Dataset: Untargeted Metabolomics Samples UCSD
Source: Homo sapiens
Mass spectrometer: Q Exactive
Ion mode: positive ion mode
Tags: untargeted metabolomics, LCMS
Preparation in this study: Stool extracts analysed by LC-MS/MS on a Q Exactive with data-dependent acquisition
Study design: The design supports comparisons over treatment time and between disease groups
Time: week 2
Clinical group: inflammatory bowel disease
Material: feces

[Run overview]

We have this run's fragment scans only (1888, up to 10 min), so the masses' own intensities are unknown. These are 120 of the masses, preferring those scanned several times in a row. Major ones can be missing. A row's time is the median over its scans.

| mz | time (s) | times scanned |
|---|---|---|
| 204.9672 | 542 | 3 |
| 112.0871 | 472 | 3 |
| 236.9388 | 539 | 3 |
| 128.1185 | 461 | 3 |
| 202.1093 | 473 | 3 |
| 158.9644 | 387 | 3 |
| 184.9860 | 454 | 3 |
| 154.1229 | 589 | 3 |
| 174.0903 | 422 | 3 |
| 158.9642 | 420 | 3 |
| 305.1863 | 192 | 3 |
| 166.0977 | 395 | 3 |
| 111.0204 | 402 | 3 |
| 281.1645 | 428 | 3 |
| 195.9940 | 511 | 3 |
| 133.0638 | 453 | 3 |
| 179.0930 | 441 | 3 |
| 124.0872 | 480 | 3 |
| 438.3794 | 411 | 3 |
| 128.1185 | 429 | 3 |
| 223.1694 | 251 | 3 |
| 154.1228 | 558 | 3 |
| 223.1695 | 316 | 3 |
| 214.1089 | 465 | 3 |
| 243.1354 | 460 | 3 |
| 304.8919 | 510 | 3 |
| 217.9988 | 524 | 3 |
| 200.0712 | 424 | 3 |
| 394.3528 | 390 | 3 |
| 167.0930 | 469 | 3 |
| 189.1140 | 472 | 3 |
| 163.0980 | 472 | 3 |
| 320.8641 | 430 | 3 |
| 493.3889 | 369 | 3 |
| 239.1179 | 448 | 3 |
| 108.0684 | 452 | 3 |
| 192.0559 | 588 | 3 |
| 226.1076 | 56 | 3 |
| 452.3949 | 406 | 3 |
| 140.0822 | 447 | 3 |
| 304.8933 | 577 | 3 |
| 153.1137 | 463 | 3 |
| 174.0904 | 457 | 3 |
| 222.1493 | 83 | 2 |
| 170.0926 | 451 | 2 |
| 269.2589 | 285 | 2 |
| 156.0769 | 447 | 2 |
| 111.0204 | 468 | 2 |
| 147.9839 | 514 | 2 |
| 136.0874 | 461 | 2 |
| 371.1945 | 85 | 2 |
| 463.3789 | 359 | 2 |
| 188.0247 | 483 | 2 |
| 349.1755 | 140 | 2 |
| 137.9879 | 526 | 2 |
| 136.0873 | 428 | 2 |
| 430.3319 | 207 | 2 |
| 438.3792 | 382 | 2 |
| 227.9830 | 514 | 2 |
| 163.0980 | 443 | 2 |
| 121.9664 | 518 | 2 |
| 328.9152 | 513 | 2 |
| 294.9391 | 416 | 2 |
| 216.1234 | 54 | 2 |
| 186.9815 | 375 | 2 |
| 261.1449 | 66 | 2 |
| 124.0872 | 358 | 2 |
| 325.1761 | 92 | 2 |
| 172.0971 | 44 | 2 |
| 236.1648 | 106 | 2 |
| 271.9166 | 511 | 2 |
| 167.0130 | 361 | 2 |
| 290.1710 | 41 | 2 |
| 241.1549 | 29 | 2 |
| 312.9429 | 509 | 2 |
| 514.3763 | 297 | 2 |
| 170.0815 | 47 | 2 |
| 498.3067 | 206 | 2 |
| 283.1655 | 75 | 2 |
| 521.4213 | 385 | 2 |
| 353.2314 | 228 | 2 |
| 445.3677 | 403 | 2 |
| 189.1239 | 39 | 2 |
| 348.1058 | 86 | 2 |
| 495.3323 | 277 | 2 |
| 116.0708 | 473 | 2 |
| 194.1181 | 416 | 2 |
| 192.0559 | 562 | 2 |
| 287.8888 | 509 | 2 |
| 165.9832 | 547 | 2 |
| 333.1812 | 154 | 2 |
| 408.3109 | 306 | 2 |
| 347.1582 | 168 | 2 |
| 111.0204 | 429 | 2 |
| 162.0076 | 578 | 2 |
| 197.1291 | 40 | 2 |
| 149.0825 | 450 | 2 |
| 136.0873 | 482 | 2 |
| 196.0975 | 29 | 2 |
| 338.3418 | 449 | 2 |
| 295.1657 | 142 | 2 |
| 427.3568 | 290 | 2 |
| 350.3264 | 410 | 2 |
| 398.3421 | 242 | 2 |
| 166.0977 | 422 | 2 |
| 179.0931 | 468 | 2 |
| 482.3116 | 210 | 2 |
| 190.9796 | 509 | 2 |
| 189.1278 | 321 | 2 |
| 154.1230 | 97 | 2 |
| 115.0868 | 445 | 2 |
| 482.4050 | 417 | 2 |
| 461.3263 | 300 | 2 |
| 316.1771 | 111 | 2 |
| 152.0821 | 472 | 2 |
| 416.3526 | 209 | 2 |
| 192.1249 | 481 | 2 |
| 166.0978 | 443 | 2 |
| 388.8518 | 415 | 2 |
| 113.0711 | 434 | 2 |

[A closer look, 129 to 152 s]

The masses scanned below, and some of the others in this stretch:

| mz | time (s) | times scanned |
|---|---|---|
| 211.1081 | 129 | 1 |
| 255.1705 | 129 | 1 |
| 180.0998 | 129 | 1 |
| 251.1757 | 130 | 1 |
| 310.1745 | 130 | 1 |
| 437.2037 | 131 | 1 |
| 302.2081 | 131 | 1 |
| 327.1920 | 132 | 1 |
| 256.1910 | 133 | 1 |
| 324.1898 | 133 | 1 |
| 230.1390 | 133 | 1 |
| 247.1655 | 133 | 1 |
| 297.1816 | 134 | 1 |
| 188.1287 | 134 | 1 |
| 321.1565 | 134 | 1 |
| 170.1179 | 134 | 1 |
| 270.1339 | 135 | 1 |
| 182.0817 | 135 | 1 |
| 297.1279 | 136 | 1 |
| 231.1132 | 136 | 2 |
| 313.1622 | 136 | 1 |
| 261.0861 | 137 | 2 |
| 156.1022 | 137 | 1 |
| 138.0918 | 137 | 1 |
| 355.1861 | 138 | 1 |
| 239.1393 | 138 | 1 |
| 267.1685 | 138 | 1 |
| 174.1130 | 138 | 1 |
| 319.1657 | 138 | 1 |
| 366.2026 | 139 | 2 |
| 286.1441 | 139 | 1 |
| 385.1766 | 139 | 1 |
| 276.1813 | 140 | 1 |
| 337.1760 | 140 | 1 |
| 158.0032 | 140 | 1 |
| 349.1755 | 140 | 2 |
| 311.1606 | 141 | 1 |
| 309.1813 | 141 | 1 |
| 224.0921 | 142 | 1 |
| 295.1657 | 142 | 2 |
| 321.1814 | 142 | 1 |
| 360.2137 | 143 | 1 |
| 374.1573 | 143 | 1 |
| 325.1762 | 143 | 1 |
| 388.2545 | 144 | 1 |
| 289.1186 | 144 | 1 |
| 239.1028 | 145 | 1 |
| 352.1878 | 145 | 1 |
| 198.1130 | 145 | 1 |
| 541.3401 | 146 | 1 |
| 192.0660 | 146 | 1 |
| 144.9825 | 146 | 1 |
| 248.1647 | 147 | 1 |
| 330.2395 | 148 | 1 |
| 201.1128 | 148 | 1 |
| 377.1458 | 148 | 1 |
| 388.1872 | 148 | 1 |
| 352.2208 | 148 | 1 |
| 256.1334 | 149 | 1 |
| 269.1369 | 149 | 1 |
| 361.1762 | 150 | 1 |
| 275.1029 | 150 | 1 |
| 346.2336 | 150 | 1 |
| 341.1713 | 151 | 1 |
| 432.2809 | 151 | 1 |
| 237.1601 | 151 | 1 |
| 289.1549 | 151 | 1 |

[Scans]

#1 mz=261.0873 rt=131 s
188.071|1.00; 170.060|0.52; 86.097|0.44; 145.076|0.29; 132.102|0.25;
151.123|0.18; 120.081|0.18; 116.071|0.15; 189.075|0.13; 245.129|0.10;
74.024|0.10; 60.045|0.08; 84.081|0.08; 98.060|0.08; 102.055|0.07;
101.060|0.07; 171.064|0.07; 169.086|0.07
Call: Tentatively O=C(O)C1Cc2c([nH]c3ccccc23)C(C(=O)O)N1 (C13H12N2O4, [M+H]+).
Possible structures for C13H12N2O4 [M+H]+ (probability): O=C(O)C1Cc2c([nH]c3ccccc23)C(C(=O)O)N1 0.50; O=CC(=O)NC(Cc1c[nH]c2ccccc12)C(=O)O (in silico) 0.03; other 0.47
Fragment ions: 188.071 C11H10NO2+ (C2H3NO2 lost); 170.060 C11H8NO+ (C2H5NO3 lost); 145.076 C9H9N2+; 120.081 C8H10N+; 102.055 C4H8NO2+; 101.060 C5H9O2+; 98.060 C5H8NO+; 74.024 C2H4NO2+; 60.045 C2H6NO+

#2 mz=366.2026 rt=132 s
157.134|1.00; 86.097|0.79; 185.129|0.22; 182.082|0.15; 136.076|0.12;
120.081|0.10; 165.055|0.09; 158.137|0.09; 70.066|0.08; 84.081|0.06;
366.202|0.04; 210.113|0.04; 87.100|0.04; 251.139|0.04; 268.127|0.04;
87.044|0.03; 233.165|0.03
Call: Ion C18H28N3O5+, likely [M+H]+ of C18H27N3O5; structure open.
Possible structures for C18H27N3O5 [M+H]+ (probability): Ile-Ala-Tyr, CCC(C)C(N)C(=O)NC(C)C(=O)NC(Cc1ccc(O)cc1)C(=O)O 0.17; Ala-Ile-Tyr, CCC(C)C(NC(=O)C(C)N)C(=O)NC(Cc1ccc(O)cc1)C(=O)O 0.10; Leu-Ala-Tyr, CC(C)CC(N)C(=O)NC(C)C(=O)NC(Cc1ccc(O)cc1)C(=O)O 0.06; other 0.67
Fragment ions: 366.202 C18H28N3O5+ (precursor); 210.113 C11H16NO3+; 185.129 C9H17N2O2+; 182.082 C9H12NO3+; 165.055 C9H9O3+; 157.134 C8H17N2O+; 136.076 C8H10NO+; 120.081 C8H10N+; 86.097 C5H12N+; 84.081 C5H10N+; 70.066 C4H8N+

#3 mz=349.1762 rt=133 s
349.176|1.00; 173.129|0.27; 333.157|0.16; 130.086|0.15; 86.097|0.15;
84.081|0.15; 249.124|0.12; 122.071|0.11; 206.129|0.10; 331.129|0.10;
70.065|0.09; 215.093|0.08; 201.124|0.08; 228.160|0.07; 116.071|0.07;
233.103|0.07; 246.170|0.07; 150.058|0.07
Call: Best ion formula, uncertain: C18H25N2O5+.
Fragment ions: 349.176 C18H25N2O5+ (precursor); 333.157 C18H23NO5+•; 249.124 C13H17N2O3+; 228.160 C12H22NO3+; 215.093 C10H15O5+; 201.124 C9H17N2O3+; 173.129 C8H17N2O2+; 130.086 C6H12NO2+; 116.071 C5H10NO2+; 86.097 C5H12N+; 84.081 C5H10N+; 70.065 C4H8N+

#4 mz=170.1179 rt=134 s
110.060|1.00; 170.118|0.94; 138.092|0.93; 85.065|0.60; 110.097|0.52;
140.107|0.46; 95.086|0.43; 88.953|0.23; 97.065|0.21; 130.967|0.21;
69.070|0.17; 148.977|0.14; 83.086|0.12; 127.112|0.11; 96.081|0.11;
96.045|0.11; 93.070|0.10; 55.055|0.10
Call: Ion C9H16NO2+, likely [M+H]+ of C9H15NO2; structure open.
Fragment ions: 170.118 C9H16NO2+ (precursor); 140.107 C8H14NO+ (CH2O lost); 138.092 C8H12NO+ (CH4O lost); 127.112 C8H15O+ (HNCO lost); 110.097 C7H12N+ (C2H4O2 lost); 110.060 C6H8NO+ (C3H8O lost); 97.065 C6H9O+ (C3H7NO lost); 96.081 C6H10N+ (C3H6O2 lost); 96.045 C5H6NO+ (C4H10O lost); 95.086 C7H11+ (C2H5NO2 lost); 93.070 C7H9+ (C2H7NO2 lost); 85.065 C5H9O+ (C4H7NO lost); 83.086 C6H11+ (C3H5NO2 lost); 69.070 C5H9+; 55.055 C4H7+

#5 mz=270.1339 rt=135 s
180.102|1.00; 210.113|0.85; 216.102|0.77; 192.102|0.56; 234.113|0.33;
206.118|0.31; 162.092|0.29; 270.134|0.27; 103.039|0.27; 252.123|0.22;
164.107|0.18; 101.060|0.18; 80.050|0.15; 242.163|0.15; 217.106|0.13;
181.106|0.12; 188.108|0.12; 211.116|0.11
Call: Ion C13H20NO5+, likely [M+H]+ of C13H19NO5; structure open.
Fragment ions: 270.134 C13H20NO5+ (precursor); 252.123 C13H18NO4+ (H2O lost); 234.113 C13H16NO3+ (2 H2O lost); 216.102 C13H14NO2+ (3 H2O lost); 210.113 C11H16NO3+ (C2H4O2 lost); 206.118 C12H16NO2+ (CH2O2 + H2O lost); 192.102 C11H14NO2+ (C2H6O3 lost); 188.108 C12H14NO+; 180.102 C10H14NO2+ (C3H6O3 lost); 164.107 C10H14NO+; 162.092 C10H12NO+; 103.039 C4H7O3+; 101.060 C5H9O2+; 80.050 C5H6N+

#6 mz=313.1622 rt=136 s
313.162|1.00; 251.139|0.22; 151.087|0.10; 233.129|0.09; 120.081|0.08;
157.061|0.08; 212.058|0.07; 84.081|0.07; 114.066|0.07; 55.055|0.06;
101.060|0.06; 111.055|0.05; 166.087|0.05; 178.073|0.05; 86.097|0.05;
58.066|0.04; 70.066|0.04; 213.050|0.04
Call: Small ions: 151.087 C8H11N2O+, 120.081 C8H10N+, 114.066 C4H8N3O+, 111.055 C5H7N2O+, 101.060 C5H9O2+, 86.097 C5H12N+, 84.081 C5H10N+, 70.066 C4H8N+, 58.066 C3H8N+, 55.055 C4H7+. Often a marker: 120.081 (phenylalanine immonium), 86.097 (leucine or isoleucine immonium), 84.081 (lysine or pipecolate immonium); isomers are possible. No confident formula. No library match.

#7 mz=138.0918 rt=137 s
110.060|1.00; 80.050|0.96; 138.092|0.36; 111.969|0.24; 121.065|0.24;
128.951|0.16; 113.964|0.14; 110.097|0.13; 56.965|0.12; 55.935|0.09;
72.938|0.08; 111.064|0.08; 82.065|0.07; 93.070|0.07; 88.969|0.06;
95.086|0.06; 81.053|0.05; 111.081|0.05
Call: Composition C8H12NO+; not identified further.
Fragment ions: 138.092 C8H12NO+ (precursor); 121.065 C8H9O+ (NH3 lost); 111.081 C7H11O+ (HCN lost); 110.097 C7H12N+ (CO lost); 110.060 C6H8NO+ (C2H4 lost); 95.086 C7H11+ (HNCO lost); 93.070 C7H9+ (CH3NO lost); 82.065 C5H8N+ (C3H4O lost); 80.050 C5H6N+ (C3H6O lost)

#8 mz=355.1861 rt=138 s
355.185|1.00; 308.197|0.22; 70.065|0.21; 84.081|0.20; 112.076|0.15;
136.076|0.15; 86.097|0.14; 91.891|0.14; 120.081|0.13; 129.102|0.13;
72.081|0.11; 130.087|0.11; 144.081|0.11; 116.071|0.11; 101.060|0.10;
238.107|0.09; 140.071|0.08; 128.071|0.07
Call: Small ions: 144.081 C10H10N+, 140.071 C7H10NO2+, 136.076 C8H10NO+, 130.087 C6H12NO2+, 129.102 C6H13N2O+, 128.071 C6H10NO2+, 120.081 C8H10N+, 116.071 C5H10NO2+, 112.076 C6H10NO+, 101.060 C5H9O2+, 86.097 C5H12N+, 84.081 C5H10N+, 72.081 C4H10N+, 70.065 C4H8N+. Often a marker: 136.076 (tyrosine immonium), 120.081 (phenylalanine immonium), 86.097 (leucine or isoleucine immonium); isomers are possible. No confident formula. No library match.

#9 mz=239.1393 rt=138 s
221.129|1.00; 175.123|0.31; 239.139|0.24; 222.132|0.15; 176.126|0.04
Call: Ion C12H19N2O3+, likely [M+H]+ of C12H18N2O3; structure open.
Fragment ions: 239.139 C12H19N2O3+ (precursor); 221.129 C12H17N2O2+ (H2O lost); 175.123 C11H15N2+ (CH2O2 + H2O lost)

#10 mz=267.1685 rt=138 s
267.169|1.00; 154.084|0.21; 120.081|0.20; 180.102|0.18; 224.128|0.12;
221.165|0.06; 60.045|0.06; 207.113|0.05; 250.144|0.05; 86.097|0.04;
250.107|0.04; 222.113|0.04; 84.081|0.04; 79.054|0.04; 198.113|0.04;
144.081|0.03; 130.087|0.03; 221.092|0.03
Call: Ion C12H24N2NaO3+, likely [M+Na]+ of C12H24N2O3; structure open.
Possible structures for C12H24N2O3 [M+Na]+ (probability): Leucylleucine, CC(C)CC(N)C(=O)NC(CC(C)C)C(=O)O 0.08; H-Ile-Leu-OH, CCC(C)C(N)C(=O)NC(CC(C)C)C(=O)O 0.05; Isoleucylisoleucine, CCC(C)C(N)C(=O)NC(C(=O)O)C(C)CC 0.05; other 0.82
Fragment ions: 267.169 C12H24N2NaO3+ (precursor); 198.113 C10H16NO3+; 180.102 C10H14NO2+; 154.084 C6H13NNaO2+; 144.081 C10H10N+; 130.087 C6H12NO2+; 120.081 C8H10N+; 86.097 C5H12N+; 84.081 C5H10N+; 79.054 C6H7+; 60.045 C2H6NO+

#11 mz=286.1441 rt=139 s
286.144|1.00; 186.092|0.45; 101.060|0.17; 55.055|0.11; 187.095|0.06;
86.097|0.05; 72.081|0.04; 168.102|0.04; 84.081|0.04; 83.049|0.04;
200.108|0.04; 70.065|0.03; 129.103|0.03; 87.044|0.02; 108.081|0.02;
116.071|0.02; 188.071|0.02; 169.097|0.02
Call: Composition C17H20NO3+; not identified further.
Fragment ions: 286.144 C17H20NO3+ (precursor); 200.108 C13H14NO+ (C4H6O2 lost); 188.071 C11H10NO2+ (C6H10O lost); 186.092 C12H12NO+; 168.102 C9H14NO2+; 116.071 C5H10NO2+; 108.081 C7H10N+; 101.060 C5H9O2+; 87.044 C4H7O2+; 86.097 C5H12N+; 84.081 C5H10N+; 83.049 C5H7O+; 72.081 C4H10N+; 70.065 C4H8N+; 55.055 C4H7+

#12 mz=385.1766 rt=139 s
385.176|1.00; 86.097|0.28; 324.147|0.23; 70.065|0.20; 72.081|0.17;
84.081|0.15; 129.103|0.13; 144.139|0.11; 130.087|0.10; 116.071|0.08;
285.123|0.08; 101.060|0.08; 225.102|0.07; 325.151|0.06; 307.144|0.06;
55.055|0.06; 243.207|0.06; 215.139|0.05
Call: Candidate ion formulas, none certain: C21H25N2O5+ 0.69. Top candidate: [M+H]+ of C21H24N2O5. Under C21H25N2O5+: assigned product ions: 307.144 C19H19N2O2+, 225.102 C14H13N2O+, 215.139 C10H19N2O3+, 144.139 C8H18NO+, 130.087 C6H12NO2+, 129.103 C6H13N2O+, 116.071 C5H10NO2+, 101.060 C5H9O2+, 86.097 C5H12N+, 84.081 C5H10N+, 72.081 C4H10N+, 70.065 C4H8N+, 55.055 C4H7+. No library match.

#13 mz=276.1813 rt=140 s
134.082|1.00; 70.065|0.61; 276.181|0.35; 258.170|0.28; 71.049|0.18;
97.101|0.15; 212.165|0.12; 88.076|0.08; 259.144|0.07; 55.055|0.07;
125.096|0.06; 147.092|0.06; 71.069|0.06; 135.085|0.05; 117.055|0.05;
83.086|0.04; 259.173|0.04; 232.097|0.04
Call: Ion C13H26NO5+, likely [M+H]+ of C13H25NO5; structure open.
Fragment ions: 276.181 C13H26NO5+ (precursor); 258.170 C13H24NO4+ (H2O lost); 212.165 C12H22NO2+ (CH2O2 + H2O lost); 134.082 C5H12NO3+; 125.096 C8H13O+; 117.055 C5H9O3+; 97.101 C7H13+; 88.076 C4H10NO+; 83.086 C6H11+; 71.049 C4H7O+; 70.065 C4H8N+; 55.055 C4H7+

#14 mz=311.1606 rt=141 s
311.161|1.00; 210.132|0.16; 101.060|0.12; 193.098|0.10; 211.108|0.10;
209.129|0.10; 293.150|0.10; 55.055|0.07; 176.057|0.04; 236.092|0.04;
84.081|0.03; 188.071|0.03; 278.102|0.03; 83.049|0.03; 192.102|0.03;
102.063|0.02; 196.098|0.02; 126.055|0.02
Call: Neutral losses: H2O to 293.150. Small ions: 126.055 C6H8NO2+, 101.060 C5H9O2+, 84.081 C5H10N+, 83.049 C5H7O+, 55.055 C4H7+. Often a marker: 84.081 (lysine or pipecolate immonium); isomers are possible. No confident formula. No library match.

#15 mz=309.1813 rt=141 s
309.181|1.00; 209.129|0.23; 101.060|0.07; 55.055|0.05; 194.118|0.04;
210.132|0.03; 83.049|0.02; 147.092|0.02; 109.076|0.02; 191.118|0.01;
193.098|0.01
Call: Best ion formula, uncertain: C16H25N2O4+.
Fragment ions: 309.181 C16H25N2O4+ (precursor); 209.129 C11H17N2O2+; 194.118 C11H16NO2+; 147.092 C9H11N2+; 109.076 C6H9N2+; 101.060 C5H9O2+; 83.049 C5H7O+; 55.055 C4H7+

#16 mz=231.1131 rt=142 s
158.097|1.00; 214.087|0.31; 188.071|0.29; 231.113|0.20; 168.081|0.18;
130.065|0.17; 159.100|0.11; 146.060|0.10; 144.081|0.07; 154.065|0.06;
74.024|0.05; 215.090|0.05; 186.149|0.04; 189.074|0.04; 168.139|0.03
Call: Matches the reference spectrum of Tetrahydroharman-3-carboxylic acid. Formula C13H14N2O2, ion [M+H]+, structure CC1NC(C(=O)O)Cc2c1[nH]c1ccccc21.
Fragment ions: 231.113 C13H15N2O2+ (precursor); 214.087 C13H12NO2+ (NH3 lost); 188.071 C11H10NO2+ (C2H5N lost); 168.081 C12H10N+ (CH5NO2 lost); 158.097 C11H12N+ (C2H3NO2 lost); 154.065 C11H8N+ (C2H7NO2 lost); 146.060 C9H8NO+ (C4H7NO lost); 144.081 C10H10N+ (C3H5NO2 lost); 130.065 C9H8N+ indolylmethyl (quinolinium); 74.024 C2H4NO2+

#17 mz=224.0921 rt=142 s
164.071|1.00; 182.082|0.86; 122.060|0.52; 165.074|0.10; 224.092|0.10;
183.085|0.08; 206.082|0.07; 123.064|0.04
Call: Ion C11H14NO4+, likely [M+H]+ of C11H13NO4; structure open.
Possible structures for C11H13NO4 [M+H]+ (probability): 3-(3-acetamido-4-hydroxyphenyl)propanoic acid, CC(=O)Nc1cc(CCC(=O)O)ccc1O 0.26; other 0.74
Fragment ions: 224.092 C11H14NO4+ (precursor); 206.082 C11H12NO3+ (H2O lost); 182.082 C9H12NO3+ (C2H2O lost); 164.071 C9H10NO2+ (C2H4O2 lost); 122.060 C7H8NO+

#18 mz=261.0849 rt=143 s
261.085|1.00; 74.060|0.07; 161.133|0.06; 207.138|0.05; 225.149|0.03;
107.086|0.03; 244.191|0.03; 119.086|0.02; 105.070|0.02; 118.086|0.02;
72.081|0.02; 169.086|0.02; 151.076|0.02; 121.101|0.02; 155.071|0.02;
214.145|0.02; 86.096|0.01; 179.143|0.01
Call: Composition C11H14N2NaO4+; not identified further. Another ion of the same compound would help confirm this.
Fragment ions: 261.085 C11H14N2NaO4+ (precursor); 169.086 C9H13O3+ (C2HN2NaO lost); 155.071 C8H11O3+; 151.076 C9H11O2+; 121.101 C9H13+; 119.086 C9H11+; 118.086 C5H12NO2+; 107.086 C8H11+; 105.070 C8H9+; 86.096 C5H12N+; 74.060 C3H8NO+; 72.081 C4H10N+

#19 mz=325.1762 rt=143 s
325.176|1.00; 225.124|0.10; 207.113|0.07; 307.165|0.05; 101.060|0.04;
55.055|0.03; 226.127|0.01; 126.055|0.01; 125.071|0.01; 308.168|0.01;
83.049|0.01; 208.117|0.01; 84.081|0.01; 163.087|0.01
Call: Best ion formula, uncertain: C16H25N2O5+. This scan alone may not settle the call.
Fragment ions: 325.176 C16H25N2O5+ (precursor); 307.165 C16H23N2O4+ (H2O lost); 225.124 C11H17N2O3+; 207.113 C11H15N2O2+; 163.087 C9H11N2O+; 126.055 C6H8NO2+; 125.071 C6H9N2O+; 101.060 C5H9O2+; 84.081 C5H10N+; 83.049 C5H7O+; 55.055 C4H7+

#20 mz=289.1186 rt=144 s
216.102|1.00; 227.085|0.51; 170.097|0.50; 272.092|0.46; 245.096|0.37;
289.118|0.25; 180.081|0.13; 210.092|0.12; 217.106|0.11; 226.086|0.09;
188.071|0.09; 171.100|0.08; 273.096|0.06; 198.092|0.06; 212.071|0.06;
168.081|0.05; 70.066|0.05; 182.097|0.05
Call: Ion C15H17N2O4+, likely [M+H]+ of C15H16N2O4; structure open.
Possible structures for C15H16N2O4 [M+H]+ (probability): O=C(O)CCC1NC(C(=O)O)Cc2c1[nH]c1ccccc21 0.50; O=C(O)CCC1(C(=O)O)NCCc2c1[nH]c1ccccc21 0.05; other 0.45
Fragment ions: 289.118 C15H17N2O4+ (precursor); 272.092 C15H14NO4+ (NH3 lost); 226.086 C14H12NO2+ (CH5NO2 lost); 216.102 C13H14NO2+ (C2H3NO2 lost); 212.071 C13H10NO2+ (C2H7NO2 lost); 210.092 C14H12NO+ (CH5NO3 lost); 198.092 C13H12NO+ (C2H5NO3 lost); 188.071 C11H10NO2+; 182.097 C13H12N+; 180.081 C13H10N+; 170.097 C12H12N+; 168.081 C12H10N+; 70.066 C4H8N+

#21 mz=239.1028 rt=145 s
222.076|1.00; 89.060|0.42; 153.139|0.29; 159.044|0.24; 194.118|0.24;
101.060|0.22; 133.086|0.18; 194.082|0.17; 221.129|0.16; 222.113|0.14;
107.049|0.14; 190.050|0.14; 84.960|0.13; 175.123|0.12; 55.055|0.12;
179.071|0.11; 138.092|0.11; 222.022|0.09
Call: Composition C11H15N2O4+; not identified further.
Fragment ions: 222.076 C11H12NO4+ (NH3 lost); 194.082 C10H12NO3+ (CH3NO lost); 190.050 C10H8NO3+; 179.071 C10H11O3+ (CH4N2O lost); 159.044 C10H7O2+; 138.092 C8H12NO+; 107.049 C7H7O+; 101.060 C5H9O2+; 89.060 C4H9O2+; 55.055 C4H7+

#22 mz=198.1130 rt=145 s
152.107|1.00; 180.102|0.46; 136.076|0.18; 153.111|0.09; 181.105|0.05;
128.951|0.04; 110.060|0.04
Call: Best ion formula, uncertain: C10H16NO3+.
Fragment ions: 180.102 C10H14NO2+ (H2O lost); 152.107 C9H14NO+ (CH2O2 lost); 136.076 C8H10NO+ (C2H6O2 lost)

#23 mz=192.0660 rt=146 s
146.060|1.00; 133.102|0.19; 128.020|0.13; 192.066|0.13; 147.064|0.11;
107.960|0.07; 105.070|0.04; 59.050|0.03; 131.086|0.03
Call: Ion C10H10NO3+, likely [M+H]+ of C10H9NO3; structure open.
Possible structures for C10H9NO3 [M+H]+ (probability): 5-hydroxyindole-3-acetic acid, O=C(O)Cc1c[nH]c2ccc(O)cc12 0.48; (2-oxo-2,3-dihydro-1H-indol-3-yl)acetic acid, O=C(O)CC1C(O)=Nc2ccccc21 0.07; other 0.45
Fragment ions: 192.066 C10H10NO3+ (precursor); 146.060 C9H8NO+ (CH2O2 lost)

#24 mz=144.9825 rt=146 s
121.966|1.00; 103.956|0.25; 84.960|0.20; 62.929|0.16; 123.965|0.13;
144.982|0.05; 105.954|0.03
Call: Likely inorganic or metal-containing ion.

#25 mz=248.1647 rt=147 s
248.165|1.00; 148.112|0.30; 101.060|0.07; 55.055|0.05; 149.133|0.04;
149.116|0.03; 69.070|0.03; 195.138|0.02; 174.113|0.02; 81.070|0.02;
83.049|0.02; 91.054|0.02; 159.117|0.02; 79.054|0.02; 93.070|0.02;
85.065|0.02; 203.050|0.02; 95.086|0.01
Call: Composition C15H22NO2+; not identified further.
Fragment ions: 248.165 C15H22NO2+ (precursor); 195.138 C12H19O2+ (C3H3N lost); 159.117 C12H15+ (C3H7NO2 lost); 149.133 C11H17+ (C4H5NO2 lost); 148.112 C10H14N+; 101.060 C5H9O2+; 95.086 C7H11+; 93.070 C7H9+; 91.054 C7H7+; 85.065 C5H9O+; 83.049 C5H7O+; 81.070 C6H9+; 79.054 C6H7+; 69.070 C5H9+; 55.055 C4H7+

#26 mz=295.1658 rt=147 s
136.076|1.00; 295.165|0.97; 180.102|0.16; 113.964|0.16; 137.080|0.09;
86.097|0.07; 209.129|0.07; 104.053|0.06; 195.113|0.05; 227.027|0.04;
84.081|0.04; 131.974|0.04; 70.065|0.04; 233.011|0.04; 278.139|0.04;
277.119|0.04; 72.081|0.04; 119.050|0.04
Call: Likely H-Tyr-Leu-OH, CC(C)CC(NC(=O)C(N)Cc1ccc(O)cc1)C(=O)O or a close isomer (C15H22N2O4, [M+H]+). Likely class: Carboxylic acids and derivatives.
Fragment ions: 295.165 C15H23N2O4+ (precursor); 209.129 C11H17N2O2+ (C4H6O2 lost); 195.113 C10H15N2O2+; 180.102 C10H14NO2+; 136.076 C8H10NO+; 86.097 C5H12N+; 84.081 C5H10N+; 70.065 C4H8N+

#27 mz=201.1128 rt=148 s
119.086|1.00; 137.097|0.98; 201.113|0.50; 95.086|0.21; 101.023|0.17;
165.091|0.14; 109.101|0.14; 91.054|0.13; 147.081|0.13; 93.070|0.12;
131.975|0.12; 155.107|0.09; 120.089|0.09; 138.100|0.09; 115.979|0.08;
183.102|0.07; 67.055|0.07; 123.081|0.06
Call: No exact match. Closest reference: Azelaic acid, O=C(O)CCCCCCCC(=O)O ([M+H]+ 189.1121), shifted by +12.0000 (+C). Ion C10H17O4+, neutral C10H16O4. The scaffold is a hypothesis.
Fragment ions: 201.113 C10H17O4+ (precursor); 183.102 C10H15O3+ (H2O lost); 165.091 C10H13O2+ (2 H2O lost); 155.107 C9H15O2+ (CH2O2 lost); 147.081 C10H11O+ (3 H2O lost); 137.097 C9H13O+ (CH2O2 + H2O lost); 123.081 C8H11O+ (C2H6O3 lost); 119.086 C9H11+; 109.101 C8H13+ (C2H4O4 lost); 95.086 C7H11+; 93.070 C7H9+; 91.054 C7H7+; 67.055 C5H7+

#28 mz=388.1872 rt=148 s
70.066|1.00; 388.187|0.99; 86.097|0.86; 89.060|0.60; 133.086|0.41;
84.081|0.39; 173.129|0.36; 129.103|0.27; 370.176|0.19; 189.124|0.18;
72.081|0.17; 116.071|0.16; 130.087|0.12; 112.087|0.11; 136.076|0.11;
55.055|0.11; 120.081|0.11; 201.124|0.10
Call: Formula C20H25N3O5 ([M+H]+), rings plus double bonds: 10. No structure assigned.
Fragment ions: 388.187 C20H26N3O5+ (precursor); 370.176 C20H24N3O4+ (H2O lost); 201.124 C9H17N2O3+; 189.124 C8H17N2O3+; 173.129 C8H17N2O2+; 136.076 C8H10NO+; 130.087 C6H12NO2+; 129.103 C6H13N2O+; 120.081 C8H10N+; 116.071 C5H10NO2+; 112.087 C5H10N3+; 86.097 C5H12N+; 84.081 C5H10N+; 72.081 C4H10N+; 70.066 C4H8N+; 55.055 C4H7+

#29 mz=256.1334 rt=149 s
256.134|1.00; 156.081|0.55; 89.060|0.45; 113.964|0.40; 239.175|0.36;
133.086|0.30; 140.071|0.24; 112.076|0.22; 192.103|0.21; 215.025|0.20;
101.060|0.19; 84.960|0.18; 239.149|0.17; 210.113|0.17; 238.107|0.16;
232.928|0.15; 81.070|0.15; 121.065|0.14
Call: Ion C16H18NO2+, likely [M+H]+ of C16H17NO2; structure open.
Fragment ions: 256.134 C16H18NO2+ (precursor); 192.103 C11H14NO2+ (C5H4 lost); 156.081 C11H10N+; 140.071 C7H10NO2+; 121.065 C8H9O+; 112.076 C6H10NO+; 101.060 C5H9O2+; 81.070 C6H9+

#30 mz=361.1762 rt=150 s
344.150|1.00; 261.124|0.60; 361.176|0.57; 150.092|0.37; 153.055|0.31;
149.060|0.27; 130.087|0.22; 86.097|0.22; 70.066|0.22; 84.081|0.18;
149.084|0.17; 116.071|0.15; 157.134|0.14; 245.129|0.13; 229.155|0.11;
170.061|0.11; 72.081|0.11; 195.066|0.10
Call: Best ion formula, uncertain: C19H25N2O5+.
Fragment ions: 361.176 C19H25N2O5+ (precursor); 344.150 C19H22NO5+ (NH3 lost); 261.124 C14H17N2O3+; 245.129 C14H17N2O2+; 229.155 C11H21N2O3+; 195.066 C10H11O4+; 170.061 C11H8NO+; 157.134 C8H17N2O+; 153.055 C8H9O3+; 150.092 C9H12NO+; 149.084 C9H11NO+•; 149.060 C9H9O2+; 130.087 C6H12NO2+; 116.071 C5H10NO2+; 86.097 C5H12N+; 84.081 C5H10N+; 72.081 C4H10N+; 70.066 C4H8N+

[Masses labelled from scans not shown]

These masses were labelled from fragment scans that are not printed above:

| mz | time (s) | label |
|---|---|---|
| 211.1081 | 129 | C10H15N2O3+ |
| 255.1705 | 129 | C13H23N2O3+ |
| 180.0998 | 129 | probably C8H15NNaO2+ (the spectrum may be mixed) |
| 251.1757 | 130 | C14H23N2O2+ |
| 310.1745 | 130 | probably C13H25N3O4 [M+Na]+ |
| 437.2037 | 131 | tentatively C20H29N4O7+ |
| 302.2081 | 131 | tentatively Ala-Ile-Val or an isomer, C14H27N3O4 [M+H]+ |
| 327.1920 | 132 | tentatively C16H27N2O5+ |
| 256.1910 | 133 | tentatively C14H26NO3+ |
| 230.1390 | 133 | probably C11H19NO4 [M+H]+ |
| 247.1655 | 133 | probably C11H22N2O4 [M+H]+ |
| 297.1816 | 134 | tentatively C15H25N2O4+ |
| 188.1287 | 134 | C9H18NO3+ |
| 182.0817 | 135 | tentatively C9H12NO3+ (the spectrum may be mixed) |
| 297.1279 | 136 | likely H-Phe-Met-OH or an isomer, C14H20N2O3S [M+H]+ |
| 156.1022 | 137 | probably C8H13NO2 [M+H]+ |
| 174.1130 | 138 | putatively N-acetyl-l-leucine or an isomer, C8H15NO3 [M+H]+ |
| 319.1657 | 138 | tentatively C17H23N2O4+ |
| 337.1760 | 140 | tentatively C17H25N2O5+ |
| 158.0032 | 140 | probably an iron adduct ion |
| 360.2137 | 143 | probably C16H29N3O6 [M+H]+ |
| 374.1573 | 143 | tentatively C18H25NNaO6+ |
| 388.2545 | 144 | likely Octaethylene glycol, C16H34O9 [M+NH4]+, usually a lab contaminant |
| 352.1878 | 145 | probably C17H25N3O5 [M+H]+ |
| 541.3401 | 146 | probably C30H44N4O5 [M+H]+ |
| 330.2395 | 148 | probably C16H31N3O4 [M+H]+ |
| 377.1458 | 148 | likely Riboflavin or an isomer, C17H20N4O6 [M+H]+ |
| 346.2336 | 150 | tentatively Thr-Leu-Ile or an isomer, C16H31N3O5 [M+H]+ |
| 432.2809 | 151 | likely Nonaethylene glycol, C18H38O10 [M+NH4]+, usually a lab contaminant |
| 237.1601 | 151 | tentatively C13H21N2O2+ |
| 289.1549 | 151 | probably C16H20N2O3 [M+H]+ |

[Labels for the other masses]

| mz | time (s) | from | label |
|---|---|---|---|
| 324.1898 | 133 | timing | probably [M+Na]+ of the molecule that gives 302.2081 (tentatively Ala-Ile-Val or an isomer) |
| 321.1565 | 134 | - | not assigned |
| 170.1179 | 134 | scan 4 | probably C9H15NO2 [M+H]+ |
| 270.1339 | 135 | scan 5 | probably C13H19NO5 [M+H]+ |
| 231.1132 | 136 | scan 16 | putatively Tetrahydroharman-3-carboxylic acid, C13H14N2O2 [M+H]+ |
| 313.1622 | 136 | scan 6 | not assigned |
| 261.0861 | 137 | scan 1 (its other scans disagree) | tentatively O=C(O)C1Cc2c([nH]c3ccccc23)C(C(=O)O)N1, C13H12N2O4 [M+H]+ |
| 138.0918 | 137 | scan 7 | C8H12NO+ |
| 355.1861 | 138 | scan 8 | not assigned |
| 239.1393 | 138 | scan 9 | probably C12H18N2O3 [M+H]+ |
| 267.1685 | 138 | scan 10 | probably C12H24N2O3 [M+Na]+ |
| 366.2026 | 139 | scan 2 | probably C18H27N3O5 [M+H]+ |
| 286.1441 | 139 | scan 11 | C17H20NO3+ |
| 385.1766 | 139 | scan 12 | not assigned |
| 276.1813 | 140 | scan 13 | probably C13H25NO5 [M+H]+ |
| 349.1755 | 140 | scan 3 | tentatively C18H25N2O5+ |
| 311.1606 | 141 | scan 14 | not assigned |
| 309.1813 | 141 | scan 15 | tentatively C16H25N2O4+ |
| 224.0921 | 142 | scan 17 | probably C11H13NO4 [M+H]+ |
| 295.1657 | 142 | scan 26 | likely H-Tyr-Leu-OH or an isomer, C15H22N2O4 [M+H]+ |
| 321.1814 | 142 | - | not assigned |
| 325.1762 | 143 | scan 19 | tentatively C16H25N2O5+ |
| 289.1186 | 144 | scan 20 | probably C15H16N2O4 [M+H]+ |
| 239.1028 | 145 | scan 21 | C11H15N2O4+ |
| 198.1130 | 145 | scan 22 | tentatively C10H16NO3+ |
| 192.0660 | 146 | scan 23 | probably C10H9NO3 [M+H]+ |
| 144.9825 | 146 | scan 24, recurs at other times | probably an inorganic or metal-containing ion (perhaps background, or a peak's tail) |
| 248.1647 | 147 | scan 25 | C15H22NO2+ |
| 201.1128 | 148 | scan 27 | probably C10H16O4 [M+H]+ |
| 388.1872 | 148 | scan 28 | probably C20H25N3O5 [M+H]+ |
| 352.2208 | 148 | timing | probably [M+Na]+ of the molecule that gives 330.2395 (C16H31N3O4) |
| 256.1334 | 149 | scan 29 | probably C16H17NO2 [M+H]+ |
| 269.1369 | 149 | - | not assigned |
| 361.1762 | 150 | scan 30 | tentatively C19H25N2O5+ |
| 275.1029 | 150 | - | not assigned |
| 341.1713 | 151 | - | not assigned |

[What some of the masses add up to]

- At 131 s, 2 masses probably come from one molecule, tentatively Ala-Ile-Val or an isomer (C14H27N3O4): 302.2081 [M+H]+ and 324.1898 [M+Na]+.
- At 148 s, 2 masses probably come from one molecule, C16H31N3O4: 330.2395 [M+H]+ and 352.2208 [M+Na]+.